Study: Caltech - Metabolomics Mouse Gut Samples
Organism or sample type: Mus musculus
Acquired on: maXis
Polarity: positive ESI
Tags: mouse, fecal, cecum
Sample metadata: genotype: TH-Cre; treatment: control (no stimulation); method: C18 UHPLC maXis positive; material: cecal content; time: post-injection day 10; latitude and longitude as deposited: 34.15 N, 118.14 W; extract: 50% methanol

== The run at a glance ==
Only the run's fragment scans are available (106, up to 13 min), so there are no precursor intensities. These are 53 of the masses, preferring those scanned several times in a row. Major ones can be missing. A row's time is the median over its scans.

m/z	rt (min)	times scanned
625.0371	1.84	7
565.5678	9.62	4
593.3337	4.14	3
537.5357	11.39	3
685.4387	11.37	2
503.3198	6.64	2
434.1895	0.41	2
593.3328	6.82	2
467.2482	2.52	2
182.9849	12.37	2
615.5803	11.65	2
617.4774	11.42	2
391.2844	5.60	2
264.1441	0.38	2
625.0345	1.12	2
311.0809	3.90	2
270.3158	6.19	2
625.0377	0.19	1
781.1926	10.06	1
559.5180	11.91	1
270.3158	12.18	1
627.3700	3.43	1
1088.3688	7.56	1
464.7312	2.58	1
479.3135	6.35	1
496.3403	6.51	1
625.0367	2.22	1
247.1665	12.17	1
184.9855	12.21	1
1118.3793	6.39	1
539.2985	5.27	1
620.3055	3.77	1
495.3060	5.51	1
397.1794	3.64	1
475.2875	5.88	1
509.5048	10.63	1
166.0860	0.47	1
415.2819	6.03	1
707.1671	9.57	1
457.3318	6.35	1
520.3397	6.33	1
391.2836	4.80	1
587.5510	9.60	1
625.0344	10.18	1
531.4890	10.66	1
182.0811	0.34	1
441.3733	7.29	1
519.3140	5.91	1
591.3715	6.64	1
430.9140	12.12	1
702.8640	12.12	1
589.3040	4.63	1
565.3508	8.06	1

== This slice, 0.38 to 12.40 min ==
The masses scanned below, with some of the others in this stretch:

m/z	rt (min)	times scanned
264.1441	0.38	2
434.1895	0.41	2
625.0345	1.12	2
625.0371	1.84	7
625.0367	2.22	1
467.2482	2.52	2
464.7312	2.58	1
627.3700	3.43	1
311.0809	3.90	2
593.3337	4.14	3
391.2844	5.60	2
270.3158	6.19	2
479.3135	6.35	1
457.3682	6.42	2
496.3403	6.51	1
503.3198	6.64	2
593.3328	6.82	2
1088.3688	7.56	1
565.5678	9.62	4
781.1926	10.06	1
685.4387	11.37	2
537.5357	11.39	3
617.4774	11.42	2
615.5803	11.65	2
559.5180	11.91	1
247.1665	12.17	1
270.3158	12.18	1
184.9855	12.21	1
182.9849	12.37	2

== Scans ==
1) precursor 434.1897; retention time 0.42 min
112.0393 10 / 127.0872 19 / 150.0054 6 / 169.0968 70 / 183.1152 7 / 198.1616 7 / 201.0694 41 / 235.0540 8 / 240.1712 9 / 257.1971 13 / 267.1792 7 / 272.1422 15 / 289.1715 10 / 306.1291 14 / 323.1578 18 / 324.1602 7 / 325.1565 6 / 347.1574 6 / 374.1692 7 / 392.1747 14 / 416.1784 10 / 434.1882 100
C17H32N5O4S2+; most likely C17H31N5O4S2 as [M+H]+. No structure assigned.
Peaks:
  112.0393: C5H6NO2+
  127.0872: C6H11N2O+
  169.0968: C8H13N2O2+
  235.0540: C11H11N2O2S+
  240.1712: C12H22N3O2+
  257.1971: C12H25N4O2+
  272.1422: C12H22N3O2S+
  323.1578: C12H27N4O2S2+
  347.1574: C14H27N4O2S2+ loss of C3H5NO2
  374.1692: C15H28N5O2S2+ loss of C2H4O2
  416.1784: C17H30N5O3S2+ loss of H2O
  434.1882: C17H32N5O4S2+ (precursor)

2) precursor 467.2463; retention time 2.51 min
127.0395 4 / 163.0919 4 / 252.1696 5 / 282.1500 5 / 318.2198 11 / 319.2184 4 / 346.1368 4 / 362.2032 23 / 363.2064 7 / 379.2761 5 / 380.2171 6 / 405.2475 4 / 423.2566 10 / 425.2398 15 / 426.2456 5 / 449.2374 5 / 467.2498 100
Best ion formula, uncertain: C22H35N4O7+. This scan alone may not settle the call.
Chance of each structure for C22H34N4O7 [M+H]+:
  CC(=O)NC(CCCCN=c1ccn(CCCCC(NC(C)=O)C(=O)O)c(C)c1O)C(=O)O: 0.19
  not listed: 0.81
Peaks:
  127.0395: C6H7O3+
  252.1696: C13H22N3O2+
  380.2171: C19H30N3O5+ loss of C3H5NO2
  425.2398: C20H33N4O6+ loss of C2H2O
  449.2374: C22H33N4O6+ loss of H2O
  467.2498: C22H35N4O7+ (precursor)

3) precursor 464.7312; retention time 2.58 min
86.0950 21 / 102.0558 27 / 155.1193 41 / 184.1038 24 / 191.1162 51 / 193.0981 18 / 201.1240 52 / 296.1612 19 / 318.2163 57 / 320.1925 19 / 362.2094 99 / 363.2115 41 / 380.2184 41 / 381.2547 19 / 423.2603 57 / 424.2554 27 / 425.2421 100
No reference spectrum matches. No formula scored well. Low-mass fragments fit 155.1193 C8H15N2O+, 102.0558 C4H8NO2+.

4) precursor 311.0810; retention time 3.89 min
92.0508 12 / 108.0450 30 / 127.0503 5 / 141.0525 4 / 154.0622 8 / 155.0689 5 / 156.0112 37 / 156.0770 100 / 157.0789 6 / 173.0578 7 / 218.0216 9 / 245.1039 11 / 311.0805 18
Likely Sulfadimethoxine, COc1cc(NS(=O)(=O)c2ccc(N)cc2)nc(OC)n1 (C12H14N4O4S, [M+H]+). Likely class: Benzene and substituted derivatives.
Chance of each structure for C12H14N4O4S [M+H]+:
  Sulfadimethoxine, COc1cc(NS(=O)(=O)c2ccc(N)cc2)nc(OC)n1: 0.79
  sulphamoprine, COc1cc(OC)nc(NS(=O)(=O)c2ccc(N)cc2)n1: 0.09
  Sulfadoxine, COc1ncnc(NS(=O)(=O)c2ccc(N)cc2)c1OC: 0.05
  not listed: 0.07
Peaks:
  92.0508: C6H6N+ (*c1ccc(N)cc1)
  108.0450: C6H6NO+
  127.0503: C5H7N2O2+
  154.0622: C6H8N3O2+ (*Nc1cc(OC)nc(OC)n1)
  156.0112: C6H6NO2S+ (*S(=O)(=O)c1ccc(N)cc1)
  156.0770: C6H10N3O2+ (*Nc1cc(OC)nc(OC)n1)
  245.1039: C12H13N4O2+ loss of H2O2S
  311.0805: C12H15N4O4S+ (precursor)

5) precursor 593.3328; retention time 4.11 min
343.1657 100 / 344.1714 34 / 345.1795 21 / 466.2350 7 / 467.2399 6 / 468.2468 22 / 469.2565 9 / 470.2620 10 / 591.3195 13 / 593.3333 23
C33H45N4O6+; most likely C33H44N4O6 as [M+H]+. No structure assigned.
Chance of each structure for C33H44N4O6 [M+H]+:
  CCC1=C(C)C(=O)NC1CC1=NC(=Cc2[nH]c(CC3NC(=O)C(CC)C3C)c(C)c2CCC(=O)O)C(CCC(=O)O)=C1C (in silico): 0.12
  CCC=C(C)C(Cc1[nH]c(C=C2N=C(CC3NC(=O)C(C)=C3CC)C(C)=C2CCC(=O)O)c(CCC(=O)O)c1C)NC=O: 0.04
  not listed: 0.84
Peaks:
  343.1657: C19H23N2O4+
  466.2350: C26H32N3O5+
  468.2468: C26H34N3O5+
  469.2565: C28H37O6+
  593.3333: C33H45N4O6+ (precursor)

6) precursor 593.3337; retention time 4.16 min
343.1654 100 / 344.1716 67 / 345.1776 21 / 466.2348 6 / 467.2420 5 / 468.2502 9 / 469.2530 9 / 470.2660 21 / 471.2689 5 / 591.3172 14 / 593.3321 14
C33H45N4O6+; most likely C33H44N4O6 as [M+H]+. No structure assigned. Likely class: Tetrapyrroles and derivatives.
Chance of each structure for C33H44N4O6 [M+H]+:
  CCC1=C(C)C(=O)NC1CC1=NC(=Cc2[nH]c(CC3NC(=O)C(CC)C3C)c(C)c2CCC(=O)O)C(CCC(=O)O)=C1C (in silico): 0.12
  CCC=C(C)C(Cc1[nH]c(C=C2N=C(CC3NC(=O)C(C)=C3CC)C(C)=C2CCC(=O)O)c(CCC(=O)O)c1C)NC=O: 0.04
  not listed: 0.84
Peaks:
  343.1654: C19H23N2O4+
  466.2348: C26H32N3O5+
  467.2420: C28H35O6+
  468.2502: C26H34N3O5+
  470.2660: C26H36N3O5+
  593.3321: C33H45N4O6+ (precursor)

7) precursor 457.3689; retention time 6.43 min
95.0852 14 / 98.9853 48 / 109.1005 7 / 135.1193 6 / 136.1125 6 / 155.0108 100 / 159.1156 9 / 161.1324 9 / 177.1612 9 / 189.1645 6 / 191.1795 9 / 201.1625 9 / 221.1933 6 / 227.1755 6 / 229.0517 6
Best ion formula, uncertain: C30H49O3+. Some main peaks are unassigned, so the spectrum may be mixed.

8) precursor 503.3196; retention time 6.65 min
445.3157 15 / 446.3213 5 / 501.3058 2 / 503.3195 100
Best ion formula, uncertain: C24H48NaO9+.
Chance of each structure for C24H48O9 [M+Na]+:
  CCCCCCCCCCOCCOCCOCCOCCOCCOCCOCC(=O)O: 0.43
  not listed: 0.57

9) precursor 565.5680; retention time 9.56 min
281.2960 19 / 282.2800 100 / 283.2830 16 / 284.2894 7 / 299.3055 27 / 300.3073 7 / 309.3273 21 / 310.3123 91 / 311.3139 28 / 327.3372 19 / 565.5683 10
[M+H]+ of C36H72N2O2; probably N-[2-(hexadecanoylamino)ethyl]octadecanamide, CCCCCCCCCCCCCCCCCC(=O)NCCNC(=O)CCCCCCCCCCCCCCC or a near isomer. Likely class: Fatty Acyls.
Peaks:
  281.2960: C18H37N2+
  282.2800: C18H36NO+
  299.3055: C18H39N2O+
  309.3273: C20H41N2+
  310.3123: C20H40NO+
  327.3372: C20H43N2O+
  565.5683: C36H73N2O2+ (precursor)

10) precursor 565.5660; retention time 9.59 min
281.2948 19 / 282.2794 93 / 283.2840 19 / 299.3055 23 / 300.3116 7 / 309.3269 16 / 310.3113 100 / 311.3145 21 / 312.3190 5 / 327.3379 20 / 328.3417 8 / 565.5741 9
[M+H]+ of C36H72N2O2; probably N-[2-(hexadecanoylamino)ethyl]octadecanamide, CCCCCCCCCCCCCCCCCC(=O)NCCNC(=O)CCCCCCCCCCCCCCC or a near isomer. Likely class: Fatty Acyls.
Peaks:
  281.2948: C18H37N2+
  282.2794: C18H36NO+
  299.3055: C18H39N2O+
  309.3269: C20H41N2+
  310.3113: C20H40NO+
  327.3379: C20H43N2O+
  565.5741: C36H73N2O2+ (precursor)

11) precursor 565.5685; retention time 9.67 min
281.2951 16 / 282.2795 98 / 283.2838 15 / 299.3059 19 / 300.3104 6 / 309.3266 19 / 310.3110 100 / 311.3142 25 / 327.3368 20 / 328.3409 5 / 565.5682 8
[M+H]+ of C36H72N2O2; probably N-[2-(hexadecanoylamino)ethyl]octadecanamide, CCCCCCCCCCCCCCCCCC(=O)NCCNC(=O)CCCCCCCCCCCCCCC or a near isomer.
Peaks:
  281.2951: C18H37N2+
  282.2795: C18H36NO+
  299.3059: C18H39N2O+
  309.3266: C20H41N2+
  310.3110: C20H40NO+
  327.3368: C20H43N2O+
  565.5682: C36H73N2O2+ (precursor)

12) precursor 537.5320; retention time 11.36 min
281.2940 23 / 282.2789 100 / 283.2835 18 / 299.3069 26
Tentatively N-[2-(hexadecanoylamino)ethyl]hexadecanamide, CCCCCCCCCCCCCCCC(=O)NCCNC(=O)CCCCCCCCCCCCCCC or a related isomer (C34H68N2O2, [M+H]+). Likely class: Fatty Acyls.
Peaks:
  281.2940: C18H37N2+
  282.2789: C18H36NO+
  299.3069: C18H39N2O+

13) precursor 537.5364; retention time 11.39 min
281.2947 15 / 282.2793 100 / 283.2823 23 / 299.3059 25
Tentatively N-[2-(hexadecanoylamino)ethyl]hexadecanamide, CCCCCCCCCCCCCCCC(=O)NCCNC(=O)CCCCCCCCCCCCCCC or a related isomer (C34H68N2O2, [M+H]+). Likely class: Fatty Acyls.
Peaks:
  281.2947: C18H37N2+
  282.2793: C18H36NO+
  299.3059: C18H39N2O+

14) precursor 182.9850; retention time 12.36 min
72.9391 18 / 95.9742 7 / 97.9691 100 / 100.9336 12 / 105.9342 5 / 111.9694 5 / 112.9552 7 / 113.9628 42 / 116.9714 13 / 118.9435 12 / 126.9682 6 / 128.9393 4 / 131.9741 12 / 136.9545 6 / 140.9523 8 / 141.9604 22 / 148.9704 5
Reads as inorganic or metal-containing ion.

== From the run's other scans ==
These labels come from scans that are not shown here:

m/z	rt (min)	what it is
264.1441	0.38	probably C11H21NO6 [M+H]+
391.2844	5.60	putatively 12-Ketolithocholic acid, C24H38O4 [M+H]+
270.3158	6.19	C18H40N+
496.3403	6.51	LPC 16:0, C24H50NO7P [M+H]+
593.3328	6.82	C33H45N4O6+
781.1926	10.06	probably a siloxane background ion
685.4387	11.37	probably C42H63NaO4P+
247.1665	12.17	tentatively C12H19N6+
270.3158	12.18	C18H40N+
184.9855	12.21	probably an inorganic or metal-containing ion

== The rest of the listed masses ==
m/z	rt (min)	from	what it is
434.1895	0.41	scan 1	probably C17H31N5O4S2 [M+H]+
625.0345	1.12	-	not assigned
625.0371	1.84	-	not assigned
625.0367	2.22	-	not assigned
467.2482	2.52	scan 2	tentatively C22H35N4O7+
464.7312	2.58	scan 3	not assigned
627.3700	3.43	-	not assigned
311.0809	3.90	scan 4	likely Sulfadimethoxine, C12H14N4O4S [M+H]+, often an added standard
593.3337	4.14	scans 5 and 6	probably C33H44N4O6 [M+H]+
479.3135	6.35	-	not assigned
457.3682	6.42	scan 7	tentatively C30H49O3+ (the spectrum may be mixed)
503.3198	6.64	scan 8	tentatively C24H48NaO9+
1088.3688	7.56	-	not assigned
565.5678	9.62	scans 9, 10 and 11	likely N-[2-(hexadecanoylamino)ethyl]octadecanamide or an isomer, C36H72N2O2 [M+H]+, usually a lab contaminant
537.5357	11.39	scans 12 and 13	tentatively N-[2-(hexadecanoylamino)ethyl]hexadecanamide or an isomer, C34H68N2O2 [M+H]+, usually a lab contaminant
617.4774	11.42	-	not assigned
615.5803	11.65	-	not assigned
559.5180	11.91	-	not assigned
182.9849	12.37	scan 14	probably an inorganic or metal-containing ion